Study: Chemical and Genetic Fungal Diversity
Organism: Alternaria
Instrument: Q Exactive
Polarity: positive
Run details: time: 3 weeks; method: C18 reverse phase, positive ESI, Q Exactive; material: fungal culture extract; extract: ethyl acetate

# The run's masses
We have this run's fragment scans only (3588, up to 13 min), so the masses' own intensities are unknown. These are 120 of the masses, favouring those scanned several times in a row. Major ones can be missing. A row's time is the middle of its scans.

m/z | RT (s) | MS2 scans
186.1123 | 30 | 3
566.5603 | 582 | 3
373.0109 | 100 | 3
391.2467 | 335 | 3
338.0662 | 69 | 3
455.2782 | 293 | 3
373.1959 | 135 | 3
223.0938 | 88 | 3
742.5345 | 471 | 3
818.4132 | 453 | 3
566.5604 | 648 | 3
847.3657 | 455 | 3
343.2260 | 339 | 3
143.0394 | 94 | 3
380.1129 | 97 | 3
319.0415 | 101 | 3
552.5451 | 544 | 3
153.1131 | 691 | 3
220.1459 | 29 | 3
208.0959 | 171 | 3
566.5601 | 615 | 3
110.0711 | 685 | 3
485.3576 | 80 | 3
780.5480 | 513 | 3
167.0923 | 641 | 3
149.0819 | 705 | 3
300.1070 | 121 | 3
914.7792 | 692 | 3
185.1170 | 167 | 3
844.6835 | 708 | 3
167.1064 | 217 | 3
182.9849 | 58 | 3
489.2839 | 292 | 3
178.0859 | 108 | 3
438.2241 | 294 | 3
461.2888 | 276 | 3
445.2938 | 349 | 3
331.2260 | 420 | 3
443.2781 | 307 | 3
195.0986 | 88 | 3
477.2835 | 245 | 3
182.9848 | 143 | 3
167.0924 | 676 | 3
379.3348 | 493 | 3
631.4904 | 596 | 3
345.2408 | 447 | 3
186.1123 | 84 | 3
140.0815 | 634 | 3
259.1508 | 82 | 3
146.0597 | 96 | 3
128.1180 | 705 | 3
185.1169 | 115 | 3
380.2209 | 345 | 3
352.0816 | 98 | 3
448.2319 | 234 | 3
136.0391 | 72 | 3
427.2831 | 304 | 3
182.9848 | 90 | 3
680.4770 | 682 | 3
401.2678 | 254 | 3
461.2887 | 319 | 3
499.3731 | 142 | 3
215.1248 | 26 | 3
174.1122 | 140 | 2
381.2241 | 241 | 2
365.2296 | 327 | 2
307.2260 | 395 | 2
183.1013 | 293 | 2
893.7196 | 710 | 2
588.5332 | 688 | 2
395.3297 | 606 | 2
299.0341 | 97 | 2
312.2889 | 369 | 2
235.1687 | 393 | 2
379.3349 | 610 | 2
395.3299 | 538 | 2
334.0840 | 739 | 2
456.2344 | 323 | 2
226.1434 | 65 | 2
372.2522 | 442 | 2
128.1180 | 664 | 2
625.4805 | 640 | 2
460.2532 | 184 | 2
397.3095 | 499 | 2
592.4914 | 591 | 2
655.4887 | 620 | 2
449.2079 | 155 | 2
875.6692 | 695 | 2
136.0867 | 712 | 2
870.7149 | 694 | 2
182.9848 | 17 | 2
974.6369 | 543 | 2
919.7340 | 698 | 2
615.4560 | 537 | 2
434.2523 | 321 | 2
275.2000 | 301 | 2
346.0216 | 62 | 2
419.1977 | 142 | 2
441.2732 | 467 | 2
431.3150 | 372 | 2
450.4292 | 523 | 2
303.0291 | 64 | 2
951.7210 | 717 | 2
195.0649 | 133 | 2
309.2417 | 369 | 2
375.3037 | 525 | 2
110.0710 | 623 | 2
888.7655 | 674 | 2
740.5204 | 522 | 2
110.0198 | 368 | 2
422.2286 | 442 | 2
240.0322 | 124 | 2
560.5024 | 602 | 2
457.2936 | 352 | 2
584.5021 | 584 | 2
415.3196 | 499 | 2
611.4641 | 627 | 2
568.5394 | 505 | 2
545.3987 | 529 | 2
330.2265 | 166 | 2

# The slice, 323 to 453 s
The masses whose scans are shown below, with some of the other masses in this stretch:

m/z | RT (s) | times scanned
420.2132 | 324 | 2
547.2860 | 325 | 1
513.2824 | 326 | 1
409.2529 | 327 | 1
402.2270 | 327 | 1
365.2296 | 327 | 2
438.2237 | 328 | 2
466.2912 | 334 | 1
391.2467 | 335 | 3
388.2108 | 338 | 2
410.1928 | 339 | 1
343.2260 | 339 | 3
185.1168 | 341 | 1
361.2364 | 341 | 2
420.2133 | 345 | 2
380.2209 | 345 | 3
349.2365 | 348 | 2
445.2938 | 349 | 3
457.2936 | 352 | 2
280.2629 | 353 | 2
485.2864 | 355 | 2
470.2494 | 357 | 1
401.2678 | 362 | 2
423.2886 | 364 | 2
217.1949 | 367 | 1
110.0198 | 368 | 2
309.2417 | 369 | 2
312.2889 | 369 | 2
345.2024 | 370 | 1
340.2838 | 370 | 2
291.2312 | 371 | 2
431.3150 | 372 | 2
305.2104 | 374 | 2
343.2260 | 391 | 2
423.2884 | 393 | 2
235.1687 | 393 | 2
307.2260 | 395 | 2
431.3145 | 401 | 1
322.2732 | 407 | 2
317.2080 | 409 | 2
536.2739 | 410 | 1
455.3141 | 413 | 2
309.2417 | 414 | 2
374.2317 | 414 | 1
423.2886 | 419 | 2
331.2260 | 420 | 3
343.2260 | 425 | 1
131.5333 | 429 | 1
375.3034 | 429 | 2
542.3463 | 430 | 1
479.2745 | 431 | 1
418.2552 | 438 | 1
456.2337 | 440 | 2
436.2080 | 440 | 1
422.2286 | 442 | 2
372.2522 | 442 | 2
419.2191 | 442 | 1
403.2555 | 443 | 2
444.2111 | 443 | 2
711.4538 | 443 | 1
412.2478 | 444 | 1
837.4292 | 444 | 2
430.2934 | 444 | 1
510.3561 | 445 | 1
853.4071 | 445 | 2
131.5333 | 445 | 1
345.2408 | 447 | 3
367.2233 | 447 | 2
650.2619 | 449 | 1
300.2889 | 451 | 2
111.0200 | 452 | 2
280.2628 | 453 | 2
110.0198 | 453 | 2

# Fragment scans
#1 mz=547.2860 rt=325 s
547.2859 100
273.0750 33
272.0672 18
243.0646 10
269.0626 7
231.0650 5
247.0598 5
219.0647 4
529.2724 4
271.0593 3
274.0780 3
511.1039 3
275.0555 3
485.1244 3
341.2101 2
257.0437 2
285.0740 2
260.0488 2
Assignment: Best ion formula, uncertain: C28H44NaO9+.
Peak assignments: 219.0647: C12H11O4+; 231.0650: C13H11O4+; 243.0646: C14H11O4+; 247.0598: C13H11O5+; 257.0437: C14H9O5+; 269.0626: C10H14NaO7+; 271.0593: C15H11O5+; 272.0672: C15H12O5+•; 273.0750: C15H13O5+; 341.2101: C22H29O3+; 547.2859: C28H44NaO9+ precursor

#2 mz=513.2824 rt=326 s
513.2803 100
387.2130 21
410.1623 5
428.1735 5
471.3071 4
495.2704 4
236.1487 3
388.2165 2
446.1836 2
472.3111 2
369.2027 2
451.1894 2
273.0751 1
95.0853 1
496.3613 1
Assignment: Best ion formula, uncertain: C28H42NaO7+. This scan alone may not settle the call.
Peak assignments: 95.0853: C7H11+; 273.0751: C15H13O5+; 369.2027: C21H30NaO4+; 387.2130: C21H32NaO5+; 495.2704: C28H40NaO6+; 513.2803: C28H42NaO7+ precursor

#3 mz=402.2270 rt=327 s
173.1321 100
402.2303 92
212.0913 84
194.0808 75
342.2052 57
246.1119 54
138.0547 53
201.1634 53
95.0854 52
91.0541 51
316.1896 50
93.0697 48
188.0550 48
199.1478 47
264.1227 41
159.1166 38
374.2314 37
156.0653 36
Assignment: Precursor loses CO to 374.2314, C2H4O2 to 342.2052, C8H13NO5 to 199.1478. Ranked ion formulas (unconfirmed): C23H32NO5+ 0.88. Assuming C23H32NO5+: fragments: 374.2314 C22H32NO4+, 342.2052 C21H28NO3+, 316.1896 C19H26NO3+, 264.1227 C14H18NO4+, 246.1119 C14H16NO3+, 212.0913 C10H14NO4+, 201.1634 C15H21+, 199.1478 C15H19+, 194.0808 C10H12NO3+, 188.0550 C7H10NO5+, 173.1321 C13H17+, 159.1166 C12H15+, 156.0653 C7H10NO3+, 138.0547 C7H8NO2+, 95.0854 C7H11+, 93.0697 C7H9+, 91.0541 C7H7+.

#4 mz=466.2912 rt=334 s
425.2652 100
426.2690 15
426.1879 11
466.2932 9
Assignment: Best ion formula, uncertain: C27H41NNaO4+. Another ion of the same compound would help confirm this.
Peak assignments: 425.2652: C25H38NaO4+; 466.2932: C27H41NNaO4+ precursor

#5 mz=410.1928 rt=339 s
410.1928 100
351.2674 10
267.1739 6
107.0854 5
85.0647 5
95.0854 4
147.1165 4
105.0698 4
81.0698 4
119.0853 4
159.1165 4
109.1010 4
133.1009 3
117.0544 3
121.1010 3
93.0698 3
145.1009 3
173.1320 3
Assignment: Composition C22H29NNaO5+; not identified further. Another ion of the same compound would help confirm this.
Peak assignments: 81.0698: C6H9+; 85.0647: C5H9O+; 93.0698: C7H9+; 95.0854: C7H11+; 105.0698: C8H9+; 107.0854: C8H11+; 109.1010: C8H13+; 117.0544: C5H9O3+; 119.0853: C9H11+; 133.1009: C10H13+; 145.1009: C11H13+; 147.1165: C11H15+; 159.1165: C12H15+; 173.1320: C13H17+; 267.1739: C19H23O+; 410.1928: C22H29NNaO5+ precursor

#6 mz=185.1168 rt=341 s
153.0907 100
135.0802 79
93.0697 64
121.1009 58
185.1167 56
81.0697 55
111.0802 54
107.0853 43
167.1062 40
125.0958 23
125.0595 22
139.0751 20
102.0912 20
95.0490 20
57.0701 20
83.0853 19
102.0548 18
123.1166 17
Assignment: Tentatively the lipid FA 9:2;O methyl ester (C10H16O3, [M+H]+).
Peak assignments: 57.0701: C4H9+; 81.0697: C6H9+; 83.0853: C6H11+; 93.0697: C7H9+; 95.0490: C6H7O+; 107.0853: C8H11+; 111.0802: C7H11O+; 123.1166: C9H15+; 125.0595: C7H9O2+; 125.0958: C8H13O+; 135.0802: C9H11O+; 139.0751: C8H11O2+; 153.0907: C9H13O2+; 167.1062: C10H15O2+; 185.1167: C10H17O3+ precursor

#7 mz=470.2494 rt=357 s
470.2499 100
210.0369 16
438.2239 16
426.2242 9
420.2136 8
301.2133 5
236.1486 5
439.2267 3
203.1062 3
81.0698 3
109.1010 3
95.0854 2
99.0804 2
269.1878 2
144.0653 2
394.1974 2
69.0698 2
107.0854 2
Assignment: Precursor loses CH4O to 438.2239. By mass alone: 144.0653 C6H10NO3+, 109.1010 C8H13+, 107.0854 C8H11+, 99.0804 C6H11O+, 95.0854 C7H11+, 81.0698 C6H9+, 69.0698 C5H9+. Ranked ion formulas (unconfirmed): C20H41NO9P+ 0.42.

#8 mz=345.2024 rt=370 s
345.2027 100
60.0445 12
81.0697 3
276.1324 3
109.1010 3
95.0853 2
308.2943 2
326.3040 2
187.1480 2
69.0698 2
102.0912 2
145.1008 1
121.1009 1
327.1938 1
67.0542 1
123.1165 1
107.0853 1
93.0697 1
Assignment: Composition C19H30NaO4+; not identified further. Another ion of the same compound would help confirm this.
Peak assignments: 67.0542: C5H7+; 69.0698: C5H9+; 81.0697: C6H9+; 93.0697: C7H9+; 95.0853: C7H11+; 107.0853: C8H11+; 109.1010: C8H13+; 123.1165: C9H15+; 145.1008: C11H13+; 187.1480: C14H19+; 276.1324: C14H21NaO4+•; 345.2027: C19H30NaO4+ precursor

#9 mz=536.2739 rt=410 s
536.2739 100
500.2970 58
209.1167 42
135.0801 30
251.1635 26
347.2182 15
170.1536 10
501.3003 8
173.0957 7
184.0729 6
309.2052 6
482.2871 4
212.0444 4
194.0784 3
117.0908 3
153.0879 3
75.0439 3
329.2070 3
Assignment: Ion C27H44ClNNaO6+, likely [M+Na]+ of C27H44ClNO6; structure open. This scan alone may not settle the call.
Peak assignments: 75.0439: C3H7O2+; 117.0908: C6H13O2+; 135.0801: C9H11O+; 153.0879: C7H14NaO2+; 170.1536: C10H20NO+; 173.0957: C12H13O+; 194.0784: C8H13NNaO3+; 209.1167: C12H17O3+; 212.0444: C8H12ClNNaO2+; 251.1635: C15H23O3+; 309.2052: C18H29O4+; 329.2070: C19H30NaO3+; 347.2182: C19H32NaO4+; 500.2970: C27H43NNaO6+; 536.2739: C27H44ClNNaO6+ precursor

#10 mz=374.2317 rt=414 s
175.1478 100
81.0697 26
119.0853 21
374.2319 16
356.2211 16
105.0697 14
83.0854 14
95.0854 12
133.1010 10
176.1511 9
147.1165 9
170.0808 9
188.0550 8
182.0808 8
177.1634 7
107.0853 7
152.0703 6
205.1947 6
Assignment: [M+H]+ of C22H31NO4. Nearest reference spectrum Equisetin, CC=CC1C=CC2CC(C)CCC2C1(C)C(O)=C1C(=O)C(CO)N(C)C1=O; the fit is partial, so an isomer is as likely.
Peak assignments: 81.0697: C6H9+; 83.0854: C6H11+; 95.0854: C7H11+; 105.0697: C8H9+; 119.0853: C9H11+; 133.1010: C10H13+; 147.1165: C11H15+; 152.0703: C8H10NO2+; 170.0808: C8H12NO3+; 175.1478: C13H19+; 177.1634: C13H21+; 182.0808: C9H12NO3+; 205.1947: C15H25+; 356.2211: C22H30NO3+; 374.2319: C22H32NO4+ precursor

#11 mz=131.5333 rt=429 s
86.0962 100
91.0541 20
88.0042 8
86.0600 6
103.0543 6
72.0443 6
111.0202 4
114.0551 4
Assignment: Not annotated.

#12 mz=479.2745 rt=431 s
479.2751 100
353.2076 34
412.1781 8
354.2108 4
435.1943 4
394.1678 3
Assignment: Best ion formula, uncertain: C28H40NaO5+. This scan alone may not settle the call.
Peak assignments: 353.2076: C21H30NaO3+; 479.2751: C28H40NaO5+ precursor

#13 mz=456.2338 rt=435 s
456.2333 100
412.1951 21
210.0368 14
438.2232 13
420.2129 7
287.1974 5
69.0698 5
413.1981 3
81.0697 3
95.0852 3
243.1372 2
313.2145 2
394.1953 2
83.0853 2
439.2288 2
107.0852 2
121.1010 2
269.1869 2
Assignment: Ion C24H35NNaO6+, likely [M+Na]+ of C24H35NO6; structure open.
Peak assignments: 69.0698: C5H9+; 81.0697: C6H9+; 83.0853: C6H11+; 95.0852: C7H11+; 107.0852: C8H11+; 210.0368: C7H9NNaO5+; 243.1372: C16H19O2+; 269.1869: C17H26NaO+; 287.1974: C17H28NaO2+; 313.2145: C21H29O2+; 438.2232: C24H33NNaO5+; 456.2333: C24H35NNaO6+ precursor

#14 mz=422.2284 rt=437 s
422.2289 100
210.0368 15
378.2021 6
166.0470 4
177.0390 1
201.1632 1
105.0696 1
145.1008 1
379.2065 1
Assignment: Best ion formula, uncertain: C24H33NNaO4+.

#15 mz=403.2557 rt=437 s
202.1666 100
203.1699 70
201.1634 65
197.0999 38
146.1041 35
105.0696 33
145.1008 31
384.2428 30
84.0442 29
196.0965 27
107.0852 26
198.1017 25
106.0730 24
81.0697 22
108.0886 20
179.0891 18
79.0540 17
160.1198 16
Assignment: By mass alone: 145.1008 C11H13+, 107.0852 C8H11+, 105.0696 C8H9+, 84.0442 C4H6NO+, 81.0697 C6H9+, 79.0540 C6H7+.

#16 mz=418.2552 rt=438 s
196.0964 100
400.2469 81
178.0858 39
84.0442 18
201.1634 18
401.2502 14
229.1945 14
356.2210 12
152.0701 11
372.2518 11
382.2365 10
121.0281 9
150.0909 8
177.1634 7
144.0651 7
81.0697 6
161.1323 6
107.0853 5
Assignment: By mass alone: 161.1323 C12H17+, 152.0701 C8H10NO2+, 150.0909 C9H12NO+, 144.0651 C6H10NO3+, 107.0853 C8H11+, 84.0442 C4H6NO+, 81.0697 C6H9+.

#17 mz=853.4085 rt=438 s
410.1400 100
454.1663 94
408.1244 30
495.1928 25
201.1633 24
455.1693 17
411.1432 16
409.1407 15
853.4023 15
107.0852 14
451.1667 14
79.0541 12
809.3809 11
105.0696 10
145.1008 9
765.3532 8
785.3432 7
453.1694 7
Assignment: By mass alone: 145.1008 C11H13+, 107.0852 C8H11+, 105.0696 C8H9+, 79.0541 C6H7+.

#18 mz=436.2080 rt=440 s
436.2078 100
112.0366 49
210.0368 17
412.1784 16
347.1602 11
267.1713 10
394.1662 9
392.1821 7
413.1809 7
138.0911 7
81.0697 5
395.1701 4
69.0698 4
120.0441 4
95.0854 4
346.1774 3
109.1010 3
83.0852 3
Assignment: Best ion formula, uncertain: C24H31NNaO5+. Another ion of the same compound would help confirm this.
Peak assignments: 69.0698: C5H9+; 81.0697: C6H9+; 83.0852: C6H11+; 95.0854: C7H11+; 109.1010: C8H13+; 112.0366: C3H7NNaO2+; 120.0441: C7H6NO+; 138.0911: C8H12NO+; 210.0368: C7H9NNaO5+; 267.1713: C17H24NaO+; 346.1774: C21H25NNaO2+; 347.1602: C21H24NaO3+; 392.1821: C22H27NNaO4+; 436.2078: C24H31NNaO5+ precursor

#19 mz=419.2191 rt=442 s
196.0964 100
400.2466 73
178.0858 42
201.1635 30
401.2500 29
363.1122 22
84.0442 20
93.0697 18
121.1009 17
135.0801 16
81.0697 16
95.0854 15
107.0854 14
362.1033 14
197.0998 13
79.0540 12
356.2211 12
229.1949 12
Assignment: By mass alone: 135.0801 C9H11O+, 107.0854 C8H11+, 95.0854 C7H11+, 93.0697 C7H9+, 84.0442 C4H6NO+, 81.0697 C6H9+, 79.0540 C6H7+.

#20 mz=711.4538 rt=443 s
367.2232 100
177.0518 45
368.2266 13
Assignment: Best ion formula, uncertain: C44H64NaO6+.
Peak assignments: 177.0518: C8H10NaO3+; 367.2232: C22H32NaO3+

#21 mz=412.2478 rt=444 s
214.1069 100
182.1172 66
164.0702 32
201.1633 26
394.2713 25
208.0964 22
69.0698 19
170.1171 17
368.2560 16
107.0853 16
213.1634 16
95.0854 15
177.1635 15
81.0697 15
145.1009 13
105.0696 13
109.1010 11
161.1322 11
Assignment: Best ion formula, uncertain: C25H34NO4+.
Peak assignments: 69.0698: C5H9+; 81.0697: C6H9+; 95.0854: C7H11+; 105.0696: C8H9+; 107.0853: C8H11+; 109.1010: C8H13+; 145.1009: C11H13+; 161.1322: C12H17+; 164.0702: C9H10NO2+; 170.1171: C9H16NO2+; 177.1635: C13H21+; 182.1172: C10H16NO2+; 201.1633: C15H21+; 208.0964: C11H14NO3+; 213.1634: C16H21+; 214.1069: C10H16NO4+

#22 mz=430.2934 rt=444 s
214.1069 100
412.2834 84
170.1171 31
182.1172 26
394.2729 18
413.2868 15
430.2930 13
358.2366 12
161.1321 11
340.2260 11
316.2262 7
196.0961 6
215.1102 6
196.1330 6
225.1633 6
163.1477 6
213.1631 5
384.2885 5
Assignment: Level 2: C26H39NO4 | [M+H]+ | CCC(C)c1c(O)c(C(=O)C2C3C(C)CC(C)CC3C=CC2C2(C)OC2C)c(O)n1C.
Peak assignments: 161.1321: C12H17+; 163.1477: C12H19+; 170.1171: C9H16NO2+; 182.1172: C10H16NO2+; 196.0961: C10H14NO3+; 196.1330: C11H18NO2+; 213.1631: C16H21+; 214.1069: C10H16NO4+; 225.1633: C17H21+; 316.2262: C20H30NO2+; 340.2260: C22H30NO2+; 358.2366: C22H32NO3+; 384.2885: C25H38NO2+; 394.2729: C26H36NO2+; 412.2834: C26H38NO3+; 430.2930: C26H40NO4+ precursor

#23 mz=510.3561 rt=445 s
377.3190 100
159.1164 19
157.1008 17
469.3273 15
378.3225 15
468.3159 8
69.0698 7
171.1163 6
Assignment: Best ion formula, uncertain: C32H48NO4+.
Peak assignments: 69.0698: C5H9+; 157.1008: C12H13+; 159.1164: C12H15+; 171.1163: C13H15+; 377.3190: C28H41+

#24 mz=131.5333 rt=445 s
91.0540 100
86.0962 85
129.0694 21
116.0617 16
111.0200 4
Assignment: Unknown.

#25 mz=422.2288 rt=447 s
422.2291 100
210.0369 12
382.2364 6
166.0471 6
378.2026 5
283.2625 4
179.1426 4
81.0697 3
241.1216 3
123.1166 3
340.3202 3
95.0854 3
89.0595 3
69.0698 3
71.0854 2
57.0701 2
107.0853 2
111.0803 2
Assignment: Best ion formula, uncertain: C24H33NNaO4+.
Peak assignments: 57.0701: C4H9+; 69.0698: C5H9+; 71.0854: C5H11+; 81.0697: C6H9+; 95.0854: C7H11+; 107.0853: C8H11+; 111.0803: C7H11O+; 123.1166: C9H15+; 166.0471: C6H9NNaO3+; 179.1426: C12H19O+; 241.1216: C16H17O2+; 378.2026: C22H29NNaO3+; 382.2364: C24H32NO3+; 422.2291: C24H33NNaO4+ precursor

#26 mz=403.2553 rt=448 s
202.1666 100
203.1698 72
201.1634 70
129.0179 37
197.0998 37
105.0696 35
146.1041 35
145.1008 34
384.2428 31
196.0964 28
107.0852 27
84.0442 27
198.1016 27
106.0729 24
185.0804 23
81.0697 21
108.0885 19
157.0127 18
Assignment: By mass alone: 157.0127 C6H5O5+, 145.1008 C11H13+, 129.0179 C5H5O4+, 107.0852 C8H11+, 105.0696 C8H9+, 84.0442 C4H6NO+, 81.0697 C6H9+.

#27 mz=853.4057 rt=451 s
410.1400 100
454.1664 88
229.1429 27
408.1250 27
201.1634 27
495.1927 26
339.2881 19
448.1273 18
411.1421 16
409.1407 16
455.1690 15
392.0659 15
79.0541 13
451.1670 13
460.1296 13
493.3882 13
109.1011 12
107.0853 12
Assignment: By mass alone: 109.1011 C8H13+, 107.0853 C8H11+, 79.0541 C6H7+.

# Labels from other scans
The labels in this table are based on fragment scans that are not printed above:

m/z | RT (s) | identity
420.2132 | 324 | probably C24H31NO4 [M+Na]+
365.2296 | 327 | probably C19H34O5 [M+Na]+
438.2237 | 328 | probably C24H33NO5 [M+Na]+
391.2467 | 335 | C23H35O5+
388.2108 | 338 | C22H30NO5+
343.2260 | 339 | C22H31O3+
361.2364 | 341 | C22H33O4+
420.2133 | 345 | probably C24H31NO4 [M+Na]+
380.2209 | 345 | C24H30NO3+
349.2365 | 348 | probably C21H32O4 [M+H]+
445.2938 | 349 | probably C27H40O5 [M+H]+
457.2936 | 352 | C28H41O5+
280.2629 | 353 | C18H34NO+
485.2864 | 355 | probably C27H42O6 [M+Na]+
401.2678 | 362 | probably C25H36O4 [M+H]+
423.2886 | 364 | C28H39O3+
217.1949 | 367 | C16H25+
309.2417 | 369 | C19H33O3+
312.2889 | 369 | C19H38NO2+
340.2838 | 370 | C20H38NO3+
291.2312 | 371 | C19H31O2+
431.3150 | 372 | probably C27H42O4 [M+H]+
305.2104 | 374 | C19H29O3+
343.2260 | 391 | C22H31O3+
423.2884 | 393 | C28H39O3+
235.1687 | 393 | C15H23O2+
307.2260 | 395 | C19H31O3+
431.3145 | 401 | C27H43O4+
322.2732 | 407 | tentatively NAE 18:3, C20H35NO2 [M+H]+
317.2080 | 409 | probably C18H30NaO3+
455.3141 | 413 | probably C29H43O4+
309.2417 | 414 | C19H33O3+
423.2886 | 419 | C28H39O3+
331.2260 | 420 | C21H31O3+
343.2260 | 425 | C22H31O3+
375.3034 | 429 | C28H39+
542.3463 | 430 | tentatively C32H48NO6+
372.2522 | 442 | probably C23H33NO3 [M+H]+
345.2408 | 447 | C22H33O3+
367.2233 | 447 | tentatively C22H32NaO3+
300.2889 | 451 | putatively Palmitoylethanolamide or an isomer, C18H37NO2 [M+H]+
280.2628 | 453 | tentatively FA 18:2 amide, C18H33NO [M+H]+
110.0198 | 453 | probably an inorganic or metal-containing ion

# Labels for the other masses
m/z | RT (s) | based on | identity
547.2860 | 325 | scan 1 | tentatively C28H44NaO9+
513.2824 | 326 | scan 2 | tentatively C28H42NaO7+
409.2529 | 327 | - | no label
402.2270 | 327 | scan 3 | no label
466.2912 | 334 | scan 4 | tentatively C27H41NNaO4+
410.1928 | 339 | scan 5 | probably C22H29NNaO5+
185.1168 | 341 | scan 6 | tentatively FA 9:2;O methyl ester, C10H16O3 [M+H]+
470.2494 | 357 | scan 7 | no label
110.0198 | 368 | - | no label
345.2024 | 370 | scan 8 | probably C19H30NaO4+
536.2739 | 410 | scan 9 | probably C27H44ClNO6 [M+Na]+
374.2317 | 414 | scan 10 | tentatively Equisetin or an isomer, C22H31NO4 [M+H]+
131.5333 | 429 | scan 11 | no label
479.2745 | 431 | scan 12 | tentatively C28H40NaO5+
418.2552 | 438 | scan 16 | no label
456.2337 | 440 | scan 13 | probably C24H35NO6 [M+Na]+
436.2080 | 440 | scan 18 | tentatively C24H31NNaO5+
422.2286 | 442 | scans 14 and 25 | tentatively C24H33NNaO4+
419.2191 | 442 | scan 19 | no label
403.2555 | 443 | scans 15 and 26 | no label
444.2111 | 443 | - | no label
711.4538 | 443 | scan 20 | tentatively C44H64NaO6+
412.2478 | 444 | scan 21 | tentatively C25H34NO4+
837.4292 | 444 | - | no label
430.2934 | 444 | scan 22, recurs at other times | putatively CCC(C)c1c(O)c(C(=O)C2C3C(C)CC(C)CC3C=CC2C2(C)OC2C)c(O)n1C, C26H39NO4 [M+H]+ (perhaps background, or a peak's tail)
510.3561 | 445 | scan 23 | tentatively C32H48NO4+
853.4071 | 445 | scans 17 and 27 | no label
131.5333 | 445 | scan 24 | no label
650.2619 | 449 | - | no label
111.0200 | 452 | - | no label